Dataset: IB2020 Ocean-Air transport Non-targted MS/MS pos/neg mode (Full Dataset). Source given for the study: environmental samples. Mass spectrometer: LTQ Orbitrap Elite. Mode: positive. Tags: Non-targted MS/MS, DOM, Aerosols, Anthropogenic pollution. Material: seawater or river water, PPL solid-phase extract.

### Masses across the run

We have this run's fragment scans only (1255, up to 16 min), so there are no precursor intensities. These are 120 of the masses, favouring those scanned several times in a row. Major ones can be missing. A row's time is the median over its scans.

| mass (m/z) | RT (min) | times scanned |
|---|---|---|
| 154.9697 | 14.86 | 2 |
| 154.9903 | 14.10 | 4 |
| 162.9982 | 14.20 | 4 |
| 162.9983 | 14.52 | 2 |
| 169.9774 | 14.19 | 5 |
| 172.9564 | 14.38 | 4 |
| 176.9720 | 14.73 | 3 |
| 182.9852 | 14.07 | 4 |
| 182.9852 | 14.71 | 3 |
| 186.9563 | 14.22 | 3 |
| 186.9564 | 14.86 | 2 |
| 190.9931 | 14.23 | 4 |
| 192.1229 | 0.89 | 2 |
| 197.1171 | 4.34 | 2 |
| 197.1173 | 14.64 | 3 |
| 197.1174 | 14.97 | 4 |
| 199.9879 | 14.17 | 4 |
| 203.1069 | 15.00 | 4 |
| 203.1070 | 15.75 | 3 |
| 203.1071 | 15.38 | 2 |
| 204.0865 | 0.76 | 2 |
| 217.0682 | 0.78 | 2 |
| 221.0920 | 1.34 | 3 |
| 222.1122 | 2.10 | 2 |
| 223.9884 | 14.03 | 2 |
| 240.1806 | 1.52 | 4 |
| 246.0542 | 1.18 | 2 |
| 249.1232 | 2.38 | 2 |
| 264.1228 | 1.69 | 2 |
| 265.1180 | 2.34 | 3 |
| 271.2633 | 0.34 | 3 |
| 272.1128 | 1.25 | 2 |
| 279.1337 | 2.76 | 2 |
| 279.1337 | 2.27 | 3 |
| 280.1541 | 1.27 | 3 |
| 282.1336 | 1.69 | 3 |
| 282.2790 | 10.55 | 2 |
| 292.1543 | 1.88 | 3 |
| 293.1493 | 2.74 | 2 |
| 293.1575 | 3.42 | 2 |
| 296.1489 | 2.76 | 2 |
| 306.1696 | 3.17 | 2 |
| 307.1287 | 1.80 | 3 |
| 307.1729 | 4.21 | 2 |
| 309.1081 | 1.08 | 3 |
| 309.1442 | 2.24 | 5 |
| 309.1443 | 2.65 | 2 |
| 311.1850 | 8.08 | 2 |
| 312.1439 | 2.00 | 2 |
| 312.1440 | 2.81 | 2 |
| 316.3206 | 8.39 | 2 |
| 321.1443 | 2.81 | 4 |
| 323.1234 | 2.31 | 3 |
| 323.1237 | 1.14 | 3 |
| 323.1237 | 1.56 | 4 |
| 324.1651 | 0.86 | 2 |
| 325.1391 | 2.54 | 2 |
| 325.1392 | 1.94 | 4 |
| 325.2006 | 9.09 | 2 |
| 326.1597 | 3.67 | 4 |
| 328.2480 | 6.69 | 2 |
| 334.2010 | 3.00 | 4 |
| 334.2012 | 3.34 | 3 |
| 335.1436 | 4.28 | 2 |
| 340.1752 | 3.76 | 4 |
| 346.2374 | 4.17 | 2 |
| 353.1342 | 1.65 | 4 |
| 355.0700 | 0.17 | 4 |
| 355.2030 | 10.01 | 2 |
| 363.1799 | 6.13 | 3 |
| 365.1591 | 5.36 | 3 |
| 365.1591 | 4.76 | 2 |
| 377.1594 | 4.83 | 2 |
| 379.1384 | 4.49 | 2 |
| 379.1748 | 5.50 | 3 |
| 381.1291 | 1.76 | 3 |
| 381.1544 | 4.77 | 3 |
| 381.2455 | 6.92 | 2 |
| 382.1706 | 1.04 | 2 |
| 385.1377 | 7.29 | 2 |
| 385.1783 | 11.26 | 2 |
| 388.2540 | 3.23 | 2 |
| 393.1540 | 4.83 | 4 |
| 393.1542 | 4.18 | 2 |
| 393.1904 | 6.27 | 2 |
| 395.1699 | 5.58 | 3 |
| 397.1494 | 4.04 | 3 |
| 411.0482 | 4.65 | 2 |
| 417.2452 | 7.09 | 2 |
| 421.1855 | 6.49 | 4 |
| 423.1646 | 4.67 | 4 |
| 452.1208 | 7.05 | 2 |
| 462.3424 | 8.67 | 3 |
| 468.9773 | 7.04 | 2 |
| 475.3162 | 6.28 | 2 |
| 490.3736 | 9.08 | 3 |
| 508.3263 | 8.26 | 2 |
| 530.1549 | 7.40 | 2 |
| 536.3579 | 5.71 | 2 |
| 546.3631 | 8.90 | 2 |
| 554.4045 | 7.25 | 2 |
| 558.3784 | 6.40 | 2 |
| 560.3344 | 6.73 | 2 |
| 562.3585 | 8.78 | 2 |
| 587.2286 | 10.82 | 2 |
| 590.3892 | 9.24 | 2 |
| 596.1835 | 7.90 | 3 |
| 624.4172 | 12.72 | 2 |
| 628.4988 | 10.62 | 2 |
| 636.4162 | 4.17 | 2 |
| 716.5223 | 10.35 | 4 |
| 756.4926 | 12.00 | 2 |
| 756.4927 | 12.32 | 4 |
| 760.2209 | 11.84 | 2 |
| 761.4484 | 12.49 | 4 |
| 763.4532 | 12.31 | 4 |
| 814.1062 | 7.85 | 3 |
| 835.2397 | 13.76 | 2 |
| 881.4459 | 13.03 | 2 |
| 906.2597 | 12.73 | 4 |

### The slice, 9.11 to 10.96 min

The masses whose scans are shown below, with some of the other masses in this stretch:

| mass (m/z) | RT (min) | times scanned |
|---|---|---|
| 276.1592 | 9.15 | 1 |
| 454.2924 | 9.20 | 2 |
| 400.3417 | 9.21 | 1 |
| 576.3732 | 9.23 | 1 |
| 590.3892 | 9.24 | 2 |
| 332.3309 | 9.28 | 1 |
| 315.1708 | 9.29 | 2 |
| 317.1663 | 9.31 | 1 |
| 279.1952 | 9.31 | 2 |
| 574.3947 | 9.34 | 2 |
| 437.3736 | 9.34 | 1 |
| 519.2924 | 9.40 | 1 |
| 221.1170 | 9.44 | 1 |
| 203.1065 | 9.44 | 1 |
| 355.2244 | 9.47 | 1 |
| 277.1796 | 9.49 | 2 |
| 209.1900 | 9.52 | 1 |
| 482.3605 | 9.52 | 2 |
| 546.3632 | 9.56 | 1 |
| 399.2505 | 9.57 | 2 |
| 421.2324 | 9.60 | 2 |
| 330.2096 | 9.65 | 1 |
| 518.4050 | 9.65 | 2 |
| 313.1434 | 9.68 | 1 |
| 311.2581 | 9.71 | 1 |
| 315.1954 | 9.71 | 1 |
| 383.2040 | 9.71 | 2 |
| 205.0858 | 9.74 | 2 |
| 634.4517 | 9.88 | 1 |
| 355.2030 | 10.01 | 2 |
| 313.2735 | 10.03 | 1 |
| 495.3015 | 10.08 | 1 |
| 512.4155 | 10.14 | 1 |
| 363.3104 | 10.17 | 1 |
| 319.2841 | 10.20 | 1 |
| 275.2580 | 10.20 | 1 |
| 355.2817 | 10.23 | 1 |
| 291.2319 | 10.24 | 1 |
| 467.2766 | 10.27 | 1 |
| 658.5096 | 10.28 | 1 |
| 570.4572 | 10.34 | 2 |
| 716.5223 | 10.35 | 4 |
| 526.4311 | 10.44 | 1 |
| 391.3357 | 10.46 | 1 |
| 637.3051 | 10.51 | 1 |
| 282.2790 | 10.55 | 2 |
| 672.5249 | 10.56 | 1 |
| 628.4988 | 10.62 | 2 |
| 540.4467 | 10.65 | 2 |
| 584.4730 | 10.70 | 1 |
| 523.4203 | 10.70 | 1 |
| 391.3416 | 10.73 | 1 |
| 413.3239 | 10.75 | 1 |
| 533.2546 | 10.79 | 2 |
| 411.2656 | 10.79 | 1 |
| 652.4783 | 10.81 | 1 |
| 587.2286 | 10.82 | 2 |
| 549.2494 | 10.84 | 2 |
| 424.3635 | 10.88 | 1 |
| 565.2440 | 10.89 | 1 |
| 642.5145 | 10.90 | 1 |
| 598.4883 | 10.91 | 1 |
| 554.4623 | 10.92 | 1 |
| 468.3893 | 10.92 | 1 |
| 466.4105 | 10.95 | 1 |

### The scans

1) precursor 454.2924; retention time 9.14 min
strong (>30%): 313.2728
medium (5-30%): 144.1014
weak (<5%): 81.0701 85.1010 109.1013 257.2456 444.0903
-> Level 3: LPE 16:0 | C21H44NO7P | [M+H]+.
Assigned peaks: 81.0701 C6H9+; 144.1014 C7H14NO2+; 257.2456 C16H33O2+; 313.2728 C19H37O3+

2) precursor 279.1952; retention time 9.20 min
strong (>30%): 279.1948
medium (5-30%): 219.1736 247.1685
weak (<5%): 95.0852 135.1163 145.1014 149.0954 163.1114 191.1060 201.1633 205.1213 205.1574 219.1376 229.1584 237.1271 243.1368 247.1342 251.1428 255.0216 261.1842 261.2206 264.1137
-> Composition C17H27O3+; not identified further. Estimated probability 0.99.
Assigned peaks: 95.0852 C7H11+; 135.1163 C10H15+; 145.1014 C11H13+; 149.0954 C10H13O+; 163.1114 C11H15O+; 191.1060 C12H15O2+ (loss of C5H12O); 201.1633 C15H21+ (loss of C2H6O3); 205.1213 C13H17O2+ (loss of C4H10O); 205.1574 C14H21O+ (loss of C3H6O2); 219.1376 C14H19O2+ (loss of C3H8O); 219.1736 C15H23O+ (loss of C2H4O2); 229.1584 C16H21O+; 247.1685 C16H23O2+ (loss of CH4O); 261.1842 C17H25O2+ (loss of H2O); 279.1948 precursor

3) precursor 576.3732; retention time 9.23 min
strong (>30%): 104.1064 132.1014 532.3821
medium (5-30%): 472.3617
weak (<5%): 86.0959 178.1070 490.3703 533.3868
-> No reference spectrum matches. Formula candidates: C29H54NO10+, score 0.65. If C29H54NO10+: assigned product ions: 532.3821 C28H54NO8+, 472.3617 C26H50NO6+, 178.1070 C7H16NO4+, 132.1014 C6H14NO2+, 104.1064 C5H14NO+, 86.0959 C5H12N+. Mass differences fit CO2 to 532.3821.

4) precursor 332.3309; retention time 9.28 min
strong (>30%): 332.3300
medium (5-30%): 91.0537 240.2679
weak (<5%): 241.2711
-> [M]+ of C23H42N: Benzyl-dimethyl-tetradecylammonium, CCCCCCCCCCCCCC[N+](C)(C)Cc1ccccc1, or an isomer much like it. Estimated probability 0.97.
Assigned peaks: 91.0537 C7H7+; 240.2679 C16H34N+ (loss of C7H8); 332.3300 precursor

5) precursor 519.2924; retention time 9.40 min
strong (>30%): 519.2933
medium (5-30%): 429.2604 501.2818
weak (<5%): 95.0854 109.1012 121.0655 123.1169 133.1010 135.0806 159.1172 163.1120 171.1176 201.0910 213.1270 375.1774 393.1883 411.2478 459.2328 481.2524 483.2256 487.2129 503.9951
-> Ion C27H44NaO8+, likely [M+Na]+ of C27H44O8; structure open. Estimated probability 0.94.
Assigned peaks: 95.0854 C7H11+; 109.1012 C8H13+; 123.1169 C9H15+; 133.1010 C10H13+; 135.0806 C9H11O+; 159.1172 C12H15+; 163.1120 C11H15O+; 201.0910 C13H13O2+; 213.1270 C15H17O+; 375.1774 C19H28NaO6+; 411.2478 C24H36NaO4+; 429.2604 C24H38NaO5+ (loss of C3H6O3); 459.2328 C24H36NaO7+ (loss of C3H8O); 501.2818 C27H42NaO7+ (loss of H2O); 519.2933 precursor
Possible structures for C27H44O8 [M+Na]+ (probability): 4% CC1CCC2(OC1)OC1CC3C4C(O)C(O)C5(O)C(O)C(O)CC(O)C5(C)C4CCC3(C)C1C2C (in silico); 4% CC1CCC2(OC1)OC1CC3C4CCC5(O)C(O)C(O)C(O)C(O)C5(C)C4CCC3(C)C1(O)C2C (in silico); 4% CC(C)(O)CCC(O)C(C)(O)C1CCC2(O)C3=CC(=O)C4(O)CC(O)C(O)CC4(C)C3CCC12C; 4% Turkesterone, CC(C)(O)CCC(O)C(C)(O)C1CCC2(O)C3=CC(=O)C4CC(O)C(O)CC4(C)C3C(O)CC12C; 3% CC1CCC2(OC1)OC1CC3C4C(O)C(O)C5(O)CC(O)C(O)C(O)C5(C)C4CCC3(C)C1C2C (in silico); 81% not listed

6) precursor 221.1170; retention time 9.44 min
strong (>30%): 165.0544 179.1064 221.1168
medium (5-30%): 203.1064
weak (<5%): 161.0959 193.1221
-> Composition C13H17O3+; not identified further. Estimated probability 1.00.
Assigned peaks: 161.0959 C11H13O+ (loss of C2H4O2); 165.0544 C9H9O3+ (loss of C4H8); 179.1064 C11H15O2+ (loss of C2H2O); 193.1221 C12H17O2+ (loss of CO); 203.1064 C13H15O2+ (loss of H2O); 221.1168 precursor

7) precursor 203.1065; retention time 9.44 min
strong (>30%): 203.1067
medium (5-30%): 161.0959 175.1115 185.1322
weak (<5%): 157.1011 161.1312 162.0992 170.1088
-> Composition C13H15O2+; not identified further. Estimated probability 1.00.
Assigned peaks: 161.0959 C11H13O+ (loss of C2H2O); 175.1115 C12H15O+ (loss of CO); 203.1067 precursor

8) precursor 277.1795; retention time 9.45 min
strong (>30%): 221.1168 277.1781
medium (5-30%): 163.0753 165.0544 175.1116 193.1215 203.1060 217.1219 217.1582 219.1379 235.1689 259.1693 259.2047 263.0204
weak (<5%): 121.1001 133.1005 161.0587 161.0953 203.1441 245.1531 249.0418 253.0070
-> Composition C17H25O3+; not identified further. Estimated probability 1.00.
Assigned peaks: 133.1005 C10H13+; 161.0587 C10H9O2+; 161.0953 C11H13O+; 163.0753 C10H11O2+; 165.0544 C9H9O3+; 175.1116 C12H15O+; 193.1215 C12H17O2+ (loss of C5H8O); 203.1060 C13H15O2+ (loss of C4H10O); 217.1219 C14H17O2+ (loss of C3H8O); 217.1582 C15H21O+ (loss of C2H4O2); 219.1379 C14H19O2+ (loss of C3H6O); 221.1168 C13H17O3+ (loss of C4H8); 235.1689 C15H23O2+ (loss of C2H2O); 245.1531 C16H21O2+ (loss of CH4O); 259.1693 C17H23O2+ (loss of H2O); 277.1781 precursor

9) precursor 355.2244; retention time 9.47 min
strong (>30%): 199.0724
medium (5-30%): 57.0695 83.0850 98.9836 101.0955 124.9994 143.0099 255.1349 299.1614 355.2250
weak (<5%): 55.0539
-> Ion C16H36O6P+, likely [M+H]+ of C16H35O6P; structure open. Estimated probability 0.99.
Assigned peaks: 55.0539 C4H7+; 57.0695 C4H9+; 83.0850 C6H11+; 98.9836 H4O4P+; 101.0955 C6H13O+; 124.9994 C2H6O4P+; 143.0099 C2H8O5P+; 199.0724 C6H16O5P+; 255.1349 C10H24O5P+; 299.1614 C12H28O6P+ (loss of C4H8); 355.2250 precursor
Possible structures for C16H35O6P [M+H]+ (probability): 22% CCCCOCCOP(=O)(OCCCC)OCCOCCCC (in silico); 78% not listed

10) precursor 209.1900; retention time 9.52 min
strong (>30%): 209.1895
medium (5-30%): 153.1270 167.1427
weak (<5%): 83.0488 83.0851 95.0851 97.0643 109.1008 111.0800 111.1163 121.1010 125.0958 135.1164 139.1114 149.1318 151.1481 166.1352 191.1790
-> Composition C14H25O+; not identified further. Estimated probability 1.00.
Assigned peaks: 83.0488 C5H7O+; 83.0851 C6H11+; 95.0851 C7H11+; 97.0643 C6H9O+; 109.1008 C8H13+; 111.0800 C7H11O+ (loss of C7H14); 111.1163 C8H15+ (loss of C6H10O); 121.1010 C9H13+ (loss of C5H12O); 125.0958 C8H13O+ (loss of C6H12); 135.1164 C10H15+ (loss of C4H10O); 139.1114 C9H15O+ (loss of C5H10); 149.1318 C11H17+ (loss of C3H8O); 151.1481 C11H19+ (loss of C3H6O); 153.1270 C10H17O+ (loss of C4H8); 167.1427 C11H19O+ (loss of C3H6); 191.1790 C14H23+ (loss of H2O); 209.1895 precursor

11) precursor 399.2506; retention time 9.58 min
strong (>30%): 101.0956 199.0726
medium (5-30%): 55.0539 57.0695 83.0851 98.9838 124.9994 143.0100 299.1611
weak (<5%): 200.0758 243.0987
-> [M+H]+ of Tri(butoxyethyl)phosphate (C18H39O7P); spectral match. CCCCOCCOP(=O)(OCCOCCCC)OCCOCCCC.
Assigned peaks: 57.0695 C4H9+; 83.0851 C6H11+; 98.9838 H4O4P+; 101.0956 C6H13O+; 124.9994 C2H6O4P+; 143.0100 C2H8O5P+; 199.0726 C6H16O5P+; 243.0987 C8H20O6P+; 299.1611 C12H28O6P+

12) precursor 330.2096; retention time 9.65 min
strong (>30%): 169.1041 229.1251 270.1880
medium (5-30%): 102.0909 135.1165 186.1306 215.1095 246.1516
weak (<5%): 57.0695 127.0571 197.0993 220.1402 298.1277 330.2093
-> Ion C17H32NO3S+, likely [M+H]+ of C17H31NO3S; structure open. Estimated probability 0.92. Class: Carboxylic acids and derivatives.
Assigned peaks: 57.0695 C4H9+; 102.0909 C5H12NO+; 135.1165 C10H15+; 169.1041 C10H17S+; 186.1306 C10H20NS+; 215.1095 C11H19O2S+; 229.1251 C12H21O2S+; 246.1516 C12H24NO2S+ (loss of C5H8O); 270.1880 C15H28NOS+ (loss of C2H4O2); 330.2093 precursor

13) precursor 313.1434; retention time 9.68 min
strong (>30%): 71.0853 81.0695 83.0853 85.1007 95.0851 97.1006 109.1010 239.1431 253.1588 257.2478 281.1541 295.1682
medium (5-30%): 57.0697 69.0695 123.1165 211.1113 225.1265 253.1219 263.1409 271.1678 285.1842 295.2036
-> Composition C19H21O4+; not identified further. Estimated probability 0.94.
Assigned peaks: 57.0697 C4H9+; 69.0695 C5H9+; 71.0853 C5H11+; 81.0695 C6H9+; 83.0853 C6H11+; 85.1007 C6H13+; 95.0851 C7H11+; 97.1006 C7H13+; 109.1010 C8H13+; 123.1165 C9H15+; 211.1113 C15H15O+; 225.1265 C16H17O+ (loss of C3H4O3); 239.1431 C17H19O+ (loss of C2H2O3); 253.1219 C17H17O2+ (loss of C2H4O2)

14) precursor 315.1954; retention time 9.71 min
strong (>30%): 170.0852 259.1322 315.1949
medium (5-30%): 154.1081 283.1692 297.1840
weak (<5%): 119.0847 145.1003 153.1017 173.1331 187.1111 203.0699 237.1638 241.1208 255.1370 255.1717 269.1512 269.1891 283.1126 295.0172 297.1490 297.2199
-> Composition C20H27O3+; not identified further. Estimated probability 1.00.
Assigned peaks: 119.0847 C9H11+; 145.1003 C11H13+; 187.1111 C13H15O+; 203.0699 C12H11O3+; 237.1638 C18H21+ (loss of C2H6O3); 241.1208 C16H17O2+ (loss of C4H10O); 255.1370 C17H19O2+ (loss of C3H8O); 259.1322 C16H19O3+ (loss of C4H8); 269.1891 C19H25O+ (loss of CH2O2); 283.1692 C19H23O2+ (loss of CH4O); 297.1840 C20H25O2+ (loss of H2O); 315.1949 precursor

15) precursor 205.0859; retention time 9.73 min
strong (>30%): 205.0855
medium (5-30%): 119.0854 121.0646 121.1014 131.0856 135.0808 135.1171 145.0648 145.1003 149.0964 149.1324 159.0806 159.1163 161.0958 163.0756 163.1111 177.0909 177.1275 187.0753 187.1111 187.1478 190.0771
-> Composition C12H13O3+; not identified further. May be an in-source fragment. Estimated probability 0.99.
Assigned peaks: 119.0854 C9H11+ (loss of C3H2O3); 121.0646 C8H9O+ (loss of C4H4O2); 121.1014 C9H13+ (loss of C3O3); 131.0856 C10H11+ (loss of C2H2O3); 135.0808 C9H11O+ (loss of C3H2O2); 145.0648 C10H9O+ (loss of C2H4O2); 149.0964 C10H13O+ (loss of C2O2); 159.0806 C11H11O+ (loss of CH2O2); 161.0958 C11H13O+ (loss of CO2); 163.0756 C10H11O2+ (loss of C2H2O); 177.0909 C11H13O2+ (loss of CO); 187.0753 C12H11O2+ (loss of H2O); 205.0855 precursor

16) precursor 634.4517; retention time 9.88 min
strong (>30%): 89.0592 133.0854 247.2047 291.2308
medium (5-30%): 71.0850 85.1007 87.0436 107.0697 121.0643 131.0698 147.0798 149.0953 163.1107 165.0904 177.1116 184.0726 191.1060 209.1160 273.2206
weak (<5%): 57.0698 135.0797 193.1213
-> C33H60O10, seen as [M+NH4]+. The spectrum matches Nonoxynol-9, CCCCCCCCCc1ccc(OCCOCCOCCOCCOCCOCCOCCOCCOCCO)cc1 (MSI level 2).
Assigned peaks: 57.0698 C4H9+ (*CCCC); 71.0850 C5H11+ (*CCCCC); 85.1007 C6H13+ (*CCCCCC); 87.0436 C4H7O2+; 89.0592 C4H9O2+ (*CCOCCO); 107.0697 C4H11O3+ (*OCCOCCO); 121.0643 C8H9O+; 131.0698 C6H11O3+; 133.0854 C6H13O3+ (*CCOCCOCCO); 135.0797 C9H11O+; 147.0798 C10H11O+; 149.0953 C10H13O+; 163.1107 C11H15O+; 165.0904 C10H13O2+; 177.1116 C8H17O4+ (*CCOCCOCCOCCO); 191.1060 C12H15O2+; 193.1213 C12H17O2+; 209.1160 C12H17O3+; 247.2047 C17H27O+ (*CCOc1ccc(CCCCCCCCC)cc1); 273.2206 C19H29O+; 291.2308 C19H31O2+ (*CCOCCOc1ccc(CCCCCCCCC)cc1)

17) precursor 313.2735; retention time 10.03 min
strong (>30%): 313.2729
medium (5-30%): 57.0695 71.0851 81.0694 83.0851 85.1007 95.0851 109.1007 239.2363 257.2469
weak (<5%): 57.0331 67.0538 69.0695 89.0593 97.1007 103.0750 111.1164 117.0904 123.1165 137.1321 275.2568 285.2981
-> Composition C19H37O3+; not identified further. Estimated probability 1.00.
Assigned peaks: 57.0331 C3H5O+; 57.0695 C4H9+; 67.0538 C5H7+; 69.0695 C5H9+; 71.0851 C5H11+; 81.0694 C6H9+; 83.0851 C6H11+; 85.1007 C6H13+; 95.0851 C7H11+; 97.1007 C7H13+; 103.0750 C5H11O2+; 109.1007 C8H13+; 111.1164 C8H15+; 117.0904 C6H13O2+; 123.1165 C9H15+; 137.1321 C10H17+; 239.2363 C16H31O+ (loss of C3H6O2); 257.2469 C16H33O2+ (loss of C3H4O); 275.2568 C16H35O3+ (loss of C3H2); 313.2729 precursor

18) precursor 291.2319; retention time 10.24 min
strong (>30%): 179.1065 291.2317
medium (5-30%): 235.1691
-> Ion C19H31O2+, likely [M+H]+ of C19H30O2; structure open. Estimated probability 0.99.
Assigned peaks: 179.1065 C11H15O2+; 235.1691 C15H23O2+ (loss of C4H8); 291.2317 precursor
Possible structures for C19H30O2 [M+H]+ (probability): 10% 1-(3,5-ditert-butyl-4-hydroxyphenyl)pentan-1-one, CCCCC(=O)c1cc(C(C)(C)C)c(O)c(C(C)(C)C)c1; 90% not listed

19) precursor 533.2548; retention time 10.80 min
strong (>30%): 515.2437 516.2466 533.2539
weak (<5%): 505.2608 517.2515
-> Tentative composition C33H33N4O3+. Estimated probability 0.60.
Assigned peaks: 515.2437 C33H31N4O2+ (loss of H2O); 533.2539 precursor

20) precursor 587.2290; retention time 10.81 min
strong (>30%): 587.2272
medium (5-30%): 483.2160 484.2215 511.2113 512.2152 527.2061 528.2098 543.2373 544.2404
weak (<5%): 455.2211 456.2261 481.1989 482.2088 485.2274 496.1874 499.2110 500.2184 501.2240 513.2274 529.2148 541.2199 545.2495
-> Tentative composition C35H31N4O5+. This scan alone may not settle the call. Estimated probability 0.72.
Assigned peaks: 481.1989 C31H29O5+; 482.2088 C34H28NO2+; 499.2110 C32H27N4O2+ (loss of C3H4O3); 500.2184 C32H28N4O2+•; 511.2113 C33H27N4O2+ (loss of C2H4O3); 513.2274 C33H29N4O2+ (loss of C2H2O3); 527.2061 C33H27N4O3+ (loss of C2H4O2); 543.2373 C34H31N4O3+ (loss of CO2); 587.2272 precursor
Possible structures for C35H30N4O5 [M+H]+ (probability): 27% C=CC1=C(C)c2cc3[nH]c(c(C=CC(=O)O)c3C)c3c4nc(cc5[nH]c(cc1n2)c(C)c5C=C)C(C)=C4C(=O)C3C(=O)OC; 73% not listed

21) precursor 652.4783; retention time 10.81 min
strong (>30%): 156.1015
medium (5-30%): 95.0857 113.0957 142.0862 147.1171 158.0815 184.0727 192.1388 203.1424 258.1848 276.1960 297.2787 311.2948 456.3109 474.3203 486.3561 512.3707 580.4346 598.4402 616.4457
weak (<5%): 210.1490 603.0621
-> Tentative composition C37H66NO8+. Estimated probability 0.81.
Assigned peaks: 95.0857 C7H11+; 113.0957 C7H13O+; 142.0862 C7H12NO2+; 147.1171 C11H15+; 156.1015 C8H14NO2+; 158.0815 C7H12NO3+; 203.1424 C14H19O+; 210.1490 C12H20NO2+; 258.1848 C17H24NO+; 297.2787 C19H37O2+; 580.4346 C37H58NO4+

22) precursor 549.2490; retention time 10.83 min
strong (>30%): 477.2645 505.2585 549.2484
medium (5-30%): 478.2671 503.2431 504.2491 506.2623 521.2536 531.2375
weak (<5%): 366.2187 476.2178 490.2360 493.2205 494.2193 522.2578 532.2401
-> Tentatively C=Cc1c(C)c2cc3nc4c5c6nc(cc7[nH]c(cc1[nH]2)c(C)c7CC)C(C)=C6C(=O)OC5(O)C(=O)CCC4C3C or a related isomer (C33H32N4O4, [M+H]+). Estimated probability 0.50.
Assigned peaks: 477.2645 C31H33N4O+ (loss of C2O3); 493.2205 C30H29N4O3+ (loss of C3H4O); 503.2431 C32H31N4O2+ (loss of CH2O2); 504.2491 C32H32N4O2+•; 505.2585 C32H33N4O2+ (loss of CO2); 521.2536 C32H33N4O3+ (loss of CO); 531.2375 C33H31N4O3+ (loss of H2O); 549.2484 precursor
Possible structures for C33H32N4O4 [M+H]+ (probability): 35% C=Cc1c(C)c2cc3nc4c5c6nc(cc7[nH]c(cc1[nH]2)c(C)c7CC)C(C)=C6C(=O)OC5(O)C(=O)CCC4C3C; 4% C=CC1=C(C)c2cc3[nH]c(c4c5[nH]c(cc6nc(cc1n2)C(C)=C6CC)c(C)c5C(=O)OC4=O)C(CCC=O)C3C (in silico); 61% not listed

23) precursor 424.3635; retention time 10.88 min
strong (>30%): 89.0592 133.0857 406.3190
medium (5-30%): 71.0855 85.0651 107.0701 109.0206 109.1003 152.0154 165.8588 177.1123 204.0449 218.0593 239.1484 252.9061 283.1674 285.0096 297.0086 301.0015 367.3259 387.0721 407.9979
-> Tentatively Laureth-5, CCCCCCCCCCCCOCCOCCOCCOCCOCCO or a related isomer (C22H46O6, [M+NH4]+). Estimated probability 0.60.
Assigned peaks: 71.0855 C5H11+; 85.0651 C5H9O+; 107.0701 C4H11O3+; 109.1003 C8H13+; 239.1484 C10H23O6+

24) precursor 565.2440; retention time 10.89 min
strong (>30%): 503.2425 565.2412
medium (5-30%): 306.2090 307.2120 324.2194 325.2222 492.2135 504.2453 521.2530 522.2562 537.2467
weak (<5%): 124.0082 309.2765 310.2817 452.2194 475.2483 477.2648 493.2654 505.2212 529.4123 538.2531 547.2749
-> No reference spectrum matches. Formula: undetermined. Mass differences fit CO to 537.2467, CO2 to 521.2530.

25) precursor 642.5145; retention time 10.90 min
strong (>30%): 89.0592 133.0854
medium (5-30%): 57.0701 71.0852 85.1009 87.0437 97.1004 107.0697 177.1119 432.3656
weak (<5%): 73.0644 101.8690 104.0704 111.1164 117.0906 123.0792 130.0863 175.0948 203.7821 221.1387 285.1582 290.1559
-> Tentatively CCCCCCCCCCCCCCCOCCOCCOCCOCCOCCOCCOCCOCCOCCO or a related isomer (C33H68O10, [M+NH4]+). Estimated probability 0.56. Class: Organooxygen compounds.
Assigned peaks: 57.0701 C4H9+; 71.0852 C5H11+; 73.0644 C4H9O+; 85.1009 C6H13+; 87.0437 C4H7O2+; 89.0592 C4H9O2+; 97.1004 C7H13+; 107.0697 C4H11O3+; 111.1164 C8H15+; 117.0906 C6H13O2+; 123.0792 C8H11O+; 133.0854 C6H13O3+; 177.1119 C8H17O4+

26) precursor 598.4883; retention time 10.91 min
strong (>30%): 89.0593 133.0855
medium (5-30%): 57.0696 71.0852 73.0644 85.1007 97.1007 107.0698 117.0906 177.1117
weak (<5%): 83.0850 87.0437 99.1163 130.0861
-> Tentatively CCCCCCCCCCCCCCCOCCOCCOCCOCCOCCOCCOCCOCCO or a related isomer (C31H64O9, [M+NH4]+). Estimated probability 0.64.
Assigned peaks: 57.0696 C4H9+; 71.0852 C5H11+; 73.0644 C4H9O+; 83.0850 C6H11+; 85.1007 C6H13+; 87.0437 C4H7O2+; 97.1007 C7H13+; 107.0698 C4H11O3+; 117.0906 C6H13O2+

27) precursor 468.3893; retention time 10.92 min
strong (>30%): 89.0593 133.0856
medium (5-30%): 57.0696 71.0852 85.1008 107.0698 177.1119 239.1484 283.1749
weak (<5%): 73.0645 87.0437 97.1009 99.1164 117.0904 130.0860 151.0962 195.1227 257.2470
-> Ion C24H54NO7+, likely [M+NH4]+ of C24H50O7; structure open. Estimated probability 0.81. Class: Organooxygen compounds.
Assigned peaks: 57.0696 C4H9+; 71.0852 C5H11+; 85.1008 C6H13+; 97.1009 C7H13+; 107.0698 C4H11O3+; 117.0904 C6H13O2+; 195.1227 C8H19O5+; 239.1484 C10H23O6+; 257.2470 C16H33O2+; 283.1749 C12H27O7+
Possible structures for C24H50O7 [M+NH4]+ (probability): 38% Hexaethylene glycol monododecyl ether, CCCCCCCCCCCCOCCOCCOCCOCCOCCOCCO; 5% CCCCCCCCCCC(C)OCCOCCOCCOCCOCCOCCO (in silico); 57% not listed

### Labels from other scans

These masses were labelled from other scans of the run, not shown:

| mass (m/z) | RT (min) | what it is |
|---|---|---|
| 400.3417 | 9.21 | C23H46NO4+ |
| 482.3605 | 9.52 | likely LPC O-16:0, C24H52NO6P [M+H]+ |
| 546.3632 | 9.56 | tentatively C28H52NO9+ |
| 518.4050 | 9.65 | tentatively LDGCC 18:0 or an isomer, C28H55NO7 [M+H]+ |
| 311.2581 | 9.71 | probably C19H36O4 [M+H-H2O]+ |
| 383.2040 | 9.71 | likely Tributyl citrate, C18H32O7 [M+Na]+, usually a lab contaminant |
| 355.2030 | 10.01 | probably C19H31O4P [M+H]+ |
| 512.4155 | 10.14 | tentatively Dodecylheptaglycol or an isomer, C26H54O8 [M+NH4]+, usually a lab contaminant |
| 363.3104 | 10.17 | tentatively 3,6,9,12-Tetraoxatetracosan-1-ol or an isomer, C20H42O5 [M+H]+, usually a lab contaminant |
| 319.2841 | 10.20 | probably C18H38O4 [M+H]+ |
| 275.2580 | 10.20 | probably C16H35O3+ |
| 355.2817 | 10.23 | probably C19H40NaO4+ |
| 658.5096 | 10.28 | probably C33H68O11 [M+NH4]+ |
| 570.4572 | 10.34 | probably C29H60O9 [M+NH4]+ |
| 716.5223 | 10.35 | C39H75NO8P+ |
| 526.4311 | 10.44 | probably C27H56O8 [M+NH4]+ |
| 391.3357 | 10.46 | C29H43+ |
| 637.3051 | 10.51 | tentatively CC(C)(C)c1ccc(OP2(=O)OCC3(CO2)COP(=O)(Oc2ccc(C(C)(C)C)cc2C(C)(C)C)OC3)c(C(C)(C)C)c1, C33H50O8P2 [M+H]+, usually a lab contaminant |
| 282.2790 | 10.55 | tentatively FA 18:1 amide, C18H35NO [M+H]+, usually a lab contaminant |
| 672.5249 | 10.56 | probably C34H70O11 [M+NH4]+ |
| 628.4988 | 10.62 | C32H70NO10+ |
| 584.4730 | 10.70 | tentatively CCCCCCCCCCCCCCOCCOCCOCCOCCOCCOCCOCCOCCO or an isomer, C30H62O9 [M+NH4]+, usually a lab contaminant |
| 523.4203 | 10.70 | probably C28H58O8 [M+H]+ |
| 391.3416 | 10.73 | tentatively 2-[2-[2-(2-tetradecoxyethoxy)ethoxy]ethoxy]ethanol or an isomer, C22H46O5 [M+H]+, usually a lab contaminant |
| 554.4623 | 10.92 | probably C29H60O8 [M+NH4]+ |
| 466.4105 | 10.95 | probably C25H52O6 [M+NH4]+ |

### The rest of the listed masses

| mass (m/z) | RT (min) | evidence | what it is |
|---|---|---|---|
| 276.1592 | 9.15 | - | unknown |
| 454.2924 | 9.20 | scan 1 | LPE 16:0, C21H44NO7P [M+H]+ |
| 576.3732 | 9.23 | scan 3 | unknown |
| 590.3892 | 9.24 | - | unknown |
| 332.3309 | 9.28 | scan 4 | Benzyl-dimethyl-tetradecylammonium or an isomer, C23H42N [M]+, usually a lab contaminant |
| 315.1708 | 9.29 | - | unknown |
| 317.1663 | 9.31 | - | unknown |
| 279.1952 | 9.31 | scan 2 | C17H27O3+ |
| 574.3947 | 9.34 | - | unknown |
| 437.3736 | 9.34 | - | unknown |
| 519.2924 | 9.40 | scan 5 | probably C27H44O8 [M+Na]+ |
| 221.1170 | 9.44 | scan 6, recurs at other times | C13H17O3+ (perhaps background, or a peak's tail) |
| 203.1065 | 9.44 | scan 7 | C13H15O2+ |
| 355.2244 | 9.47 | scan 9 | probably C16H35O6P [M+H]+ |
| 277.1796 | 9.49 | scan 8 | C17H25O3+ |
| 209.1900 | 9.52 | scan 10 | C14H25O+ |
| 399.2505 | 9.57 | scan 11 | putatively Tri(butoxyethyl)phosphate, C18H39O7P [M+H]+, usually a lab contaminant |
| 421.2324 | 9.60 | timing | probably [M+Na]+ of the molecule that gives 399.2505 (putatively Tri(butoxyethyl)phosphate), usually a lab contaminant |
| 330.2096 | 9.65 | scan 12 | probably C17H31NO3S [M+H]+ |
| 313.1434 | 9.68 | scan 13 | C19H21O4+ |
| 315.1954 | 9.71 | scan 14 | C20H27O3+ |
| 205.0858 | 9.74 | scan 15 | C12H13O3+ |
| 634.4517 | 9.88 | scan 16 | putatively Nonoxynol-9, C33H60O10 [M+NH4]+, usually a lab contaminant |
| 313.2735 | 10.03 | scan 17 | C19H37O3+ |
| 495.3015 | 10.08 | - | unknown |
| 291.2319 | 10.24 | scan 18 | probably C19H30O2 [M+H]+ |
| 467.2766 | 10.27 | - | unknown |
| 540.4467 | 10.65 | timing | probably [M+NH4]+ of the molecule that gives 523.4203 (C28H58O8) |
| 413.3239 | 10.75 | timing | probably [M+Na]+ of the molecule that gives 391.3416 (C22H46O5), usually a lab contaminant |
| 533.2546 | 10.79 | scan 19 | tentatively C33H33N4O3+ |
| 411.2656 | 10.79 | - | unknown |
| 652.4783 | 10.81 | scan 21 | tentatively C37H66NO8+ |
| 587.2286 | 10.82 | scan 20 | tentatively C35H31N4O5+ |
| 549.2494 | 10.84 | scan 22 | tentatively C=Cc1c(C)c2cc3nc4c5c6nc(cc7[nH]c(cc1[nH]2)c(C)c7CC)C(C)=C6C(=O)OC5(O)C(=O)CCC4C3C or an isomer, C33H32N4O4 [M+H]+ |
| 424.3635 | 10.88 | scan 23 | tentatively Laureth-5 or an isomer, C22H46O6 [M+NH4]+, usually a lab contaminant |
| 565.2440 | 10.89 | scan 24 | unknown |
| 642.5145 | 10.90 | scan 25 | tentatively CCCCCCCCCCCCCCCOCCOCCOCCOCCOCCOCCOCCOCCOCCO or an isomer, C33H68O10 [M+NH4]+, usually a lab contaminant |
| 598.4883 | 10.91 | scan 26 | tentatively CCCCCCCCCCCCCCCOCCOCCOCCOCCOCCOCCOCCOCCO or an isomer, C31H64O9 [M+NH4]+, usually a lab contaminant |
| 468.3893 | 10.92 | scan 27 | probably C24H50O7 [M+NH4]+ |

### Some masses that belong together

- At 9.57 min, 2 masses probably come from one molecule, putatively Tri(butoxyethyl)phosphate (C18H39O7P), usually a lab contaminant: 399.2505 [M+H]+ and 421.2324 [M+Na]+.
- At 10.70 min, 2 masses probably come from one molecule, C28H58O8: 523.4203 [M+H]+ and 540.4467 [M+NH4]+.
- At 10.73 min, 2 masses probably come from one molecule, tentatively 2-[2-[2-(2-tetradecoxyethoxy)ethoxy]ethoxy]ethanol or an isomer (C22H46O5), usually a lab contaminant: 391.3416 [M+H]+ and 413.3239 [M+Na]+.